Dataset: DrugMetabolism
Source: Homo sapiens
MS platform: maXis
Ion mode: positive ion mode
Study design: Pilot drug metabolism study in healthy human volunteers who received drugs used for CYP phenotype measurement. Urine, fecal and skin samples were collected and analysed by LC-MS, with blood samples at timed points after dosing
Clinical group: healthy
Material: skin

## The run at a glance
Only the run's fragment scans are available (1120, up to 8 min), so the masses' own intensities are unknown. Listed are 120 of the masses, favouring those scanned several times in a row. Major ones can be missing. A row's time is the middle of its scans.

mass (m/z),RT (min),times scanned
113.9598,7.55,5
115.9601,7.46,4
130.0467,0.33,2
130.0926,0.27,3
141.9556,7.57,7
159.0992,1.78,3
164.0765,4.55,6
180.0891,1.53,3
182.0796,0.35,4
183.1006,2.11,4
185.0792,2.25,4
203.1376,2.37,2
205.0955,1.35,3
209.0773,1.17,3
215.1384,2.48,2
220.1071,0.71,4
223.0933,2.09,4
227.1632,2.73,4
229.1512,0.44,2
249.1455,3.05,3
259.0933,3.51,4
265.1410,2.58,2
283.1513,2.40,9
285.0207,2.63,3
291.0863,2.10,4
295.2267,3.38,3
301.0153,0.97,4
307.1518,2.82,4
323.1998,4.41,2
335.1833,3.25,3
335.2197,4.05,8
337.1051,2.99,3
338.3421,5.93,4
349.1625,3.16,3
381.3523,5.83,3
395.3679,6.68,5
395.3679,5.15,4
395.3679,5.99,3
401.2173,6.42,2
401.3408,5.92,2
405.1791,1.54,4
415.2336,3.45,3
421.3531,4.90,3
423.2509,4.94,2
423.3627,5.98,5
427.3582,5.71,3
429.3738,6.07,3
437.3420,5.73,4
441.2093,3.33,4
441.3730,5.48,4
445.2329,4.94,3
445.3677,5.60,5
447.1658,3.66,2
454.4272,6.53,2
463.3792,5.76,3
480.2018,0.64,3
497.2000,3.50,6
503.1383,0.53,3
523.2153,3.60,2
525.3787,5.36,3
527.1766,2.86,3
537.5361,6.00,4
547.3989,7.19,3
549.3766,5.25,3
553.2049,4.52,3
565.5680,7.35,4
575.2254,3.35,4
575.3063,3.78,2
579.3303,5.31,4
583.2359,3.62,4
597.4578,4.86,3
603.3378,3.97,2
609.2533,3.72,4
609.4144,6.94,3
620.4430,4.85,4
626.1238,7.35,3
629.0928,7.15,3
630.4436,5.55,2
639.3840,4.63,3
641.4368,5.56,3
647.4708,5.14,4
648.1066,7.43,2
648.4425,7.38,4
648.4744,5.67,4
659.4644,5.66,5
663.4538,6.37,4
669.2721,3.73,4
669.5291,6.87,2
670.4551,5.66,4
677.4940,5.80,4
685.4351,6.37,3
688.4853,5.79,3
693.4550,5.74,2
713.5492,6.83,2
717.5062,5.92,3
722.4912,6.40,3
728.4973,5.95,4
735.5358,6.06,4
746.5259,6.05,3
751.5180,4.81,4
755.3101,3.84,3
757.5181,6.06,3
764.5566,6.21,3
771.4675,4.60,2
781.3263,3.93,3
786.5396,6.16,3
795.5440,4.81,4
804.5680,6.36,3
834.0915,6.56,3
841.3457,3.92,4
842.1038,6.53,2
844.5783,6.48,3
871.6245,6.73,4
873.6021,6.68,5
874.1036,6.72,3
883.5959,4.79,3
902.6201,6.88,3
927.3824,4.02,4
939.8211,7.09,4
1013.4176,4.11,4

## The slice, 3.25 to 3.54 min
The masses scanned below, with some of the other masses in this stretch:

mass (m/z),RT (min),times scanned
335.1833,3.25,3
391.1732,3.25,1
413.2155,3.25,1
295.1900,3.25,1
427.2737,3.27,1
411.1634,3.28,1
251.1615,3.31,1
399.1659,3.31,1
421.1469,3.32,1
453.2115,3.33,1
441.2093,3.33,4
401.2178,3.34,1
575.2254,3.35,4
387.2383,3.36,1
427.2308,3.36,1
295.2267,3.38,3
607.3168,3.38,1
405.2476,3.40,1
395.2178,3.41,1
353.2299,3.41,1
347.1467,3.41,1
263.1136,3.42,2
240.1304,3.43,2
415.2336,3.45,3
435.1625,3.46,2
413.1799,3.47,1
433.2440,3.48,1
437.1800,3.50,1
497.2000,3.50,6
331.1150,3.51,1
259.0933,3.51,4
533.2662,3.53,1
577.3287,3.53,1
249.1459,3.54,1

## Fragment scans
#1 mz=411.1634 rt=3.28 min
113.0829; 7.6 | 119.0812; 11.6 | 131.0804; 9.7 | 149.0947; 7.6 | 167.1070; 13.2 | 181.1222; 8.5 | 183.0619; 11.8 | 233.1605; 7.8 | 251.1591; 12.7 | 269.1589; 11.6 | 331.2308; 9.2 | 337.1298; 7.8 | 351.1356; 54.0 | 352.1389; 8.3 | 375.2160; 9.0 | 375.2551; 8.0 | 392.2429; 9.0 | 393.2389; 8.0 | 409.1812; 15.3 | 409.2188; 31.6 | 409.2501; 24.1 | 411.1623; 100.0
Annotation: Tentative composition C18H28NaO9+. A better scan would help confirm this.

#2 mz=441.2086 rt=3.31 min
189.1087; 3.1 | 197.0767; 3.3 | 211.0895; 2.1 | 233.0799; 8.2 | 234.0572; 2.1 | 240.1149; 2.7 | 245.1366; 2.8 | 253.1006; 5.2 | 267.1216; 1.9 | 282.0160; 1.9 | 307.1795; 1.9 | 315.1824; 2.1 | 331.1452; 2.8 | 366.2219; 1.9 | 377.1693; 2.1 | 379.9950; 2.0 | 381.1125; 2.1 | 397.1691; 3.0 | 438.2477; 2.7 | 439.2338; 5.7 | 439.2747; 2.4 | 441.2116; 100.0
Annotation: Ion formula C20H34NaO9+; adduct and structure open. A better scan would help confirm this.

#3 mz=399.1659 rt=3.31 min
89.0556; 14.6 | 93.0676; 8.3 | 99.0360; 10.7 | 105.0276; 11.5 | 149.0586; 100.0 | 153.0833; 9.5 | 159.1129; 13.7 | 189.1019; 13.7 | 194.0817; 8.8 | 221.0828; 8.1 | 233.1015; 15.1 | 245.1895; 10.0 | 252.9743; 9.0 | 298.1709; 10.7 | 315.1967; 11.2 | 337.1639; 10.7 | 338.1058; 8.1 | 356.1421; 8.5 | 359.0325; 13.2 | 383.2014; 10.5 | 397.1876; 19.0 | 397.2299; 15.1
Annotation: Ion formula C19H27O9+; adduct and structure open. A better scan would help confirm this.

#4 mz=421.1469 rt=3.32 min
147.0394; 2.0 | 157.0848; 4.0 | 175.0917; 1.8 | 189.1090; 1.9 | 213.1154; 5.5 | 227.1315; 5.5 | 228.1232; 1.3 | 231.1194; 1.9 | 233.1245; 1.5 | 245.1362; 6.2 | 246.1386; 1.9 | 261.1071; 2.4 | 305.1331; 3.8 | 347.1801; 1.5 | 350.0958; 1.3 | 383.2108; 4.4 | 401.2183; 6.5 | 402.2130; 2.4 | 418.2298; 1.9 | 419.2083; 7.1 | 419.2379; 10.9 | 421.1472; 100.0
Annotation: Ion formula C19H26NaO9+; adduct and structure open. Another ion of the same compound would help confirm this.

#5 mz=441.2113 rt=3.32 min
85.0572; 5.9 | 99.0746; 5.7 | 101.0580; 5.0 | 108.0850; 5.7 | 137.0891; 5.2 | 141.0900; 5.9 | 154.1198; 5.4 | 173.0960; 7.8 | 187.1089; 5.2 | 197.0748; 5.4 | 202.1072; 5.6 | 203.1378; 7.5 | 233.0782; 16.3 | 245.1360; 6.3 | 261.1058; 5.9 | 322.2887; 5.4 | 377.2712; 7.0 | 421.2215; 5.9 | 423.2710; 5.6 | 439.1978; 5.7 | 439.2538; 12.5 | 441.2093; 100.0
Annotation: Tentative composition C20H34NaO9+. A better scan would help confirm this.

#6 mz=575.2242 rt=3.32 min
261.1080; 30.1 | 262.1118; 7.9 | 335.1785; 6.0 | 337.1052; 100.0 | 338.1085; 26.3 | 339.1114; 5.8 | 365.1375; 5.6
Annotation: Tentative composition C31H36NaO9+.
Assigned peaks:
m/z 261.1080 C13H18NaO4+

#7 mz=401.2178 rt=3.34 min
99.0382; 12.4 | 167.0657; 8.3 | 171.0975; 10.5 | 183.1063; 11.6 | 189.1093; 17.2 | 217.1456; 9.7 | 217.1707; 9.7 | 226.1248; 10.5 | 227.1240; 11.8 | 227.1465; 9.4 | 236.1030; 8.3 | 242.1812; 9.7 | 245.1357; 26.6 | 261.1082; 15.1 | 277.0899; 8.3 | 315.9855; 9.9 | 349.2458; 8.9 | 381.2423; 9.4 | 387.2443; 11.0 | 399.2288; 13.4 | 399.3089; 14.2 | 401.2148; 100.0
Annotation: Tentative composition C20H33O8+. Another ion of the same compound would help confirm this.

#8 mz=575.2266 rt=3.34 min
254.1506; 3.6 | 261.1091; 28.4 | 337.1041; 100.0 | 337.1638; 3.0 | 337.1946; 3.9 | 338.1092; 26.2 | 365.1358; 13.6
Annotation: Tentative composition C31H36NaO9+.

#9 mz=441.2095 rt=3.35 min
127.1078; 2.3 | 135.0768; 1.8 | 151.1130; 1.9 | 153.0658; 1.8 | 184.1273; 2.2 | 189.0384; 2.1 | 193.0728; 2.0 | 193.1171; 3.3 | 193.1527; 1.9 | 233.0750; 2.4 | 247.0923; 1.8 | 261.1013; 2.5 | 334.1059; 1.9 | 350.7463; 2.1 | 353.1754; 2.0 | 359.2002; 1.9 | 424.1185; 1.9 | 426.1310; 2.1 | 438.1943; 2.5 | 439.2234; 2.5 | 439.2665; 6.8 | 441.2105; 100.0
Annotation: Ion formula C20H34NaO9+; adduct and structure open. A better scan would help confirm this.

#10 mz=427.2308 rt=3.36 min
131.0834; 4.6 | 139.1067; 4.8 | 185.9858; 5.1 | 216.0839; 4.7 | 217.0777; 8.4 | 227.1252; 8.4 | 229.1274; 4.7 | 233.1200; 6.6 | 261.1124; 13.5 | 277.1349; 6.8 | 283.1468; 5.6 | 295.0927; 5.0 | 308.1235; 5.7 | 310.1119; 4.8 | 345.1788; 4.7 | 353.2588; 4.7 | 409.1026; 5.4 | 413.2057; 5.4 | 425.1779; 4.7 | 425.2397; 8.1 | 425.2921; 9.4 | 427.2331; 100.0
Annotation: Ion formula C20H36NaO8+; adduct and structure open. Another ion of the same compound would help confirm this.

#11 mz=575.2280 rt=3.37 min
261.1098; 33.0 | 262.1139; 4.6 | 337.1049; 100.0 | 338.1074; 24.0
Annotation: Tentative composition C31H36NaO9+.

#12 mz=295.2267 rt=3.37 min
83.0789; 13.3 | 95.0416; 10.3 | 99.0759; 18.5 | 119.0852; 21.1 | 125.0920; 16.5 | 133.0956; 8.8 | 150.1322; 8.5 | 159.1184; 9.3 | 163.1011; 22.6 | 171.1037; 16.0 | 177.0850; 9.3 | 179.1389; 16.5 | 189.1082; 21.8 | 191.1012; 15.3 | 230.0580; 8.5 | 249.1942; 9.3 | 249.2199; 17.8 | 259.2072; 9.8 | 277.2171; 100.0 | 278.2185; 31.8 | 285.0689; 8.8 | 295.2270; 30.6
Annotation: Ion formula C18H31O3+; adduct and structure open. Some main peaks are unassigned, so the spectrum may be mixed.

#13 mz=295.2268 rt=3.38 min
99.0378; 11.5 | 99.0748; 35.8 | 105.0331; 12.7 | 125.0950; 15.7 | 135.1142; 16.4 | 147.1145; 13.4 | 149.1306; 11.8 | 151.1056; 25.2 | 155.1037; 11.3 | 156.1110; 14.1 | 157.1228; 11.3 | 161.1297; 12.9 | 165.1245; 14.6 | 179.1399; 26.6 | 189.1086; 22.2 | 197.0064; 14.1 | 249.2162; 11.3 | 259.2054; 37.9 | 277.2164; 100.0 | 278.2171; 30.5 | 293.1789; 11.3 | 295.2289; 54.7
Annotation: Ion formula C18H31O3+; adduct and structure open.

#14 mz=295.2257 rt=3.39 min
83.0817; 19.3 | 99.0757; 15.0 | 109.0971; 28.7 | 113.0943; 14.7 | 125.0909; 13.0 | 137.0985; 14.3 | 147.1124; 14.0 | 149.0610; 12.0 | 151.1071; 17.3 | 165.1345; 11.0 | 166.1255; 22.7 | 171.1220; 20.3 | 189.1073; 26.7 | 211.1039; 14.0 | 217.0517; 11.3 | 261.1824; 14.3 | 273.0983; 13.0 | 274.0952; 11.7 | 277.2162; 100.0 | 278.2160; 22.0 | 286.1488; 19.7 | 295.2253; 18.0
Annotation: Tentative composition C18H31O3+. Some main peaks are unassigned, so the spectrum may be mixed.

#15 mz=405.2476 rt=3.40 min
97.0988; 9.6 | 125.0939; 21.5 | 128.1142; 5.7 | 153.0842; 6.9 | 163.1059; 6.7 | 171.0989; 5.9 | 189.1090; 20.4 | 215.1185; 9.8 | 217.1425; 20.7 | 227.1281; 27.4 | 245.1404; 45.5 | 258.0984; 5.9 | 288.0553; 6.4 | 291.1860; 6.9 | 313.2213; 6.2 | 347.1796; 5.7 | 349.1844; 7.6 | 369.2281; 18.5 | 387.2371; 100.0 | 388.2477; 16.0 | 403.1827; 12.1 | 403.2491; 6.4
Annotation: Tentative composition C20H37O8+.
Assigned peaks:
m/z 387.2371 C20H35O7+ (loss of H2O)
m/z 369.2281 C20H33O6+ (loss of 2 H2O)
m/z 349.1844 C16H29O8+ (loss of C4H8)
m/z 227.1281 C12H19O4+
m/z 217.1425 C11H21O4+
m/z 125.0939 C8H13O+

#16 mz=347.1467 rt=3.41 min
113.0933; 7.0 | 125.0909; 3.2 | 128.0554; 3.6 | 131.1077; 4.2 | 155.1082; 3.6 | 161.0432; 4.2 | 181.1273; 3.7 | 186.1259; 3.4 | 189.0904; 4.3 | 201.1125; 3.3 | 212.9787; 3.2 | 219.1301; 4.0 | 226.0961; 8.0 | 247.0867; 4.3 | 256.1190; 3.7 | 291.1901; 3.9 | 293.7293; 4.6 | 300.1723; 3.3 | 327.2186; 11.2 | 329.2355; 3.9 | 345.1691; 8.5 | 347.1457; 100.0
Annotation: Small ions: 131.1077 C7H15O2+. No formula scored well. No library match.

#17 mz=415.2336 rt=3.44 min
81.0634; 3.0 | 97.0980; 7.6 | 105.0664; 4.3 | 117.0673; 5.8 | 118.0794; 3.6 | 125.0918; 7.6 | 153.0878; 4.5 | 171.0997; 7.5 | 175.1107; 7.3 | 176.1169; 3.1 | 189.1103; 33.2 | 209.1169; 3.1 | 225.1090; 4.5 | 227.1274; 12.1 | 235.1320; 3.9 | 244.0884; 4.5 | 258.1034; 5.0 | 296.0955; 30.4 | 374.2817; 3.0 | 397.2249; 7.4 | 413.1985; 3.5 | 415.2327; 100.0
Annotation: Ion formula C21H35O8+; adduct and structure open. Another ion of the same compound would help confirm this.

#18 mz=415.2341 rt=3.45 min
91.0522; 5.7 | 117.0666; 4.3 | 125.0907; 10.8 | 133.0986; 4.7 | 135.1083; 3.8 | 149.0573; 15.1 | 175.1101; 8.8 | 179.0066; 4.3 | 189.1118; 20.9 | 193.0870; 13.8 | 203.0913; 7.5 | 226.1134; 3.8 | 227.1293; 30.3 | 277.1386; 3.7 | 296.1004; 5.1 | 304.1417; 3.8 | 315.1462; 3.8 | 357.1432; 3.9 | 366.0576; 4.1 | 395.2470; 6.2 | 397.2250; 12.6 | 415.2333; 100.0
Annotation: Tentative composition C21H35O8+. Another ion of the same compound would help confirm this.

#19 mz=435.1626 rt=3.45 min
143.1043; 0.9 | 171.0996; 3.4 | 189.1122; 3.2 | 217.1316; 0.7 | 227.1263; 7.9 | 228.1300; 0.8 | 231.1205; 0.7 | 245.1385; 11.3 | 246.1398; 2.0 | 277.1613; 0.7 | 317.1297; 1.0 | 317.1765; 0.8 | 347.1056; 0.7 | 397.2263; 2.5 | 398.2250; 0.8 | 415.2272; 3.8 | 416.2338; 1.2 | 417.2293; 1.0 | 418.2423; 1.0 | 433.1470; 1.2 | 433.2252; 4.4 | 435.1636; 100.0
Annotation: Tentative composition C20H28NaO9+. A better scan would help confirm this.
Assigned peaks:
m/z 435.1636 C20H28NaO9+ (precursor)
m/z 347.1056 C16H20NaO7+ (loss of C4H8O2)
m/z 317.1765 C19H25O4+
m/z 277.1613 C13H25O6+
m/z 245.1385 C12H21O5+
m/z 189.1122 C9H17O4+

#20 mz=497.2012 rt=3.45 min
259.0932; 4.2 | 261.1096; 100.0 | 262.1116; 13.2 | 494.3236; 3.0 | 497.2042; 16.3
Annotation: Tentative composition C22H34NaO11+. A better scan would help confirm this.

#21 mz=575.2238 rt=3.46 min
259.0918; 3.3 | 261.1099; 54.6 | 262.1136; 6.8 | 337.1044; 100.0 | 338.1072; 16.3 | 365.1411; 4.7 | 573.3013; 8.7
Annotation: Tentative composition C31H36NaO9+.

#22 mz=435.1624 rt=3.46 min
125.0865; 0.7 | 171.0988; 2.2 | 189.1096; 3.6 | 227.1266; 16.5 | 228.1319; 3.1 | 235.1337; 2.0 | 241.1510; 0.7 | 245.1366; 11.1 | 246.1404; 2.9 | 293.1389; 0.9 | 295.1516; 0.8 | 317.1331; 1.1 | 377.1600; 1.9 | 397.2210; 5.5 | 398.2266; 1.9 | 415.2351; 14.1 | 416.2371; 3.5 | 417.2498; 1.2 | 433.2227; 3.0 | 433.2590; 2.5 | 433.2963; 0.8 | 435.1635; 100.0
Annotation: Tentative composition C20H28NaO9+. A better scan would help confirm this.
Assigned peaks:
m/z 435.1635 C20H28NaO9+ (precursor)
m/z 377.1600 C20H25O7+
m/z 317.1331 C16H22NaO5+
m/z 293.1389 C16H21O5+
m/z 235.1337 C14H19O3+
m/z 189.1096 C9H17O4+
m/z 171.0988 C7H16NaO3+

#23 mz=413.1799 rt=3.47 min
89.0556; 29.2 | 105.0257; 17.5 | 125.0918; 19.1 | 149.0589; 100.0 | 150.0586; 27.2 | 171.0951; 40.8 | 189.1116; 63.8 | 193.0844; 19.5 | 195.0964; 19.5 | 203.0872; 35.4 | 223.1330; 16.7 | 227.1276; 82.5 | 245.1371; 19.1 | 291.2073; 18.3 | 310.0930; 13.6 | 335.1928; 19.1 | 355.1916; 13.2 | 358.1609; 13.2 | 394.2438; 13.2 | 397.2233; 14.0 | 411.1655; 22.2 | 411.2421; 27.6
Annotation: Tentative composition C20H29O9+. A better scan would help confirm this.

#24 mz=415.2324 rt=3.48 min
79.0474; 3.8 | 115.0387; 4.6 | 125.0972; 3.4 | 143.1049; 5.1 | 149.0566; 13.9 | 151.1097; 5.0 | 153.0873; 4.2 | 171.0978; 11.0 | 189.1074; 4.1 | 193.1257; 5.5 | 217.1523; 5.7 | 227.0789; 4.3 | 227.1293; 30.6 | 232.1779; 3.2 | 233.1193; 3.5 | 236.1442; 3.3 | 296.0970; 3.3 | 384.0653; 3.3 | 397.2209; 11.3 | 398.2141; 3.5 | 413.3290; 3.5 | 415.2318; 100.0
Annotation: Ion formula C21H35O8+; adduct and structure open. A better scan would help confirm this.

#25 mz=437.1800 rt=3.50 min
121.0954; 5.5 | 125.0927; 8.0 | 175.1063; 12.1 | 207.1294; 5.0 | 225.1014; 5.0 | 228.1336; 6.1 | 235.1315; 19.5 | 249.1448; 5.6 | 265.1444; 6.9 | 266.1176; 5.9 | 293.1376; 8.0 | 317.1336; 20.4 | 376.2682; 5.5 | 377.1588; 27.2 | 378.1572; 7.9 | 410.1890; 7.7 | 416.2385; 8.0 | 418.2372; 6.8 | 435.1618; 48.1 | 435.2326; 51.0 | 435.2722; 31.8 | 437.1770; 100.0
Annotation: Tentative composition C20H30NaO9+. A better scan would help confirm this.

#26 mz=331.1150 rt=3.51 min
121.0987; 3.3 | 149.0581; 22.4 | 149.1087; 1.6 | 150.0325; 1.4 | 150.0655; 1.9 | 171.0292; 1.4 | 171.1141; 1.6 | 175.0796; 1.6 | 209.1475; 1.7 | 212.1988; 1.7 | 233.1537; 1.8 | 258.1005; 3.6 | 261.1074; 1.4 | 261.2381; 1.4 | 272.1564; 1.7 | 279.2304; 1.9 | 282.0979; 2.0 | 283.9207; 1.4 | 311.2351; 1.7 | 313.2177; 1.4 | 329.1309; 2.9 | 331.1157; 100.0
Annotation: Tentative composition C16H20NaO6+.
Assigned peaks:
m/z 331.1157 C16H20NaO6+ (precursor)
m/z 261.1074 C13H18NaO4+ (loss of C3H2O2)
m/z 171.0292 C7H7O5+

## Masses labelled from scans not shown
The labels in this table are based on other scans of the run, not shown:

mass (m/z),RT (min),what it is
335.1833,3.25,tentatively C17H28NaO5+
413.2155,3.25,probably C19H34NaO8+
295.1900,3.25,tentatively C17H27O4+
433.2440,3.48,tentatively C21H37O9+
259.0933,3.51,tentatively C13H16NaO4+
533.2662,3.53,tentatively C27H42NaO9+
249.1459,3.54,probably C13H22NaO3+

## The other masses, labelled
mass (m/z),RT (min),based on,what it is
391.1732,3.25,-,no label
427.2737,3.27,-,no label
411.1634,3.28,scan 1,tentatively C18H28NaO9+
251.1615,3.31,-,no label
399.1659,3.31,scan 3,probably C19H27O9+
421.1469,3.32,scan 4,probably C19H26NaO9+
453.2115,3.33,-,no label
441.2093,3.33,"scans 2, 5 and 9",probably C20H34NaO9+
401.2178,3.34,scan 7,tentatively C20H33O8+
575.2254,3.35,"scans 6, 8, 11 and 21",tentatively C31H36NaO9+
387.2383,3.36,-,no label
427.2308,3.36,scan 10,probably C20H36NaO8+
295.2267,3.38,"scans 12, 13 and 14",probably C18H31O3+ (the spectrum may be mixed)
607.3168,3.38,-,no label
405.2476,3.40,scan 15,tentatively C20H37O8+
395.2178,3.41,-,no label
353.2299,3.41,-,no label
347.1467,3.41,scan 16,no label
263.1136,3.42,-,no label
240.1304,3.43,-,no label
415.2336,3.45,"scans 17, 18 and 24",probably C21H35O8+
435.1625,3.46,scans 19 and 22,tentatively C20H28NaO9+
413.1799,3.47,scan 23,tentatively C20H29O9+
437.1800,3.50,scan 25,tentatively C20H30NaO9+
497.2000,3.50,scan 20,tentatively C22H34NaO11+
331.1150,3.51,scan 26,tentatively C16H20NaO6+
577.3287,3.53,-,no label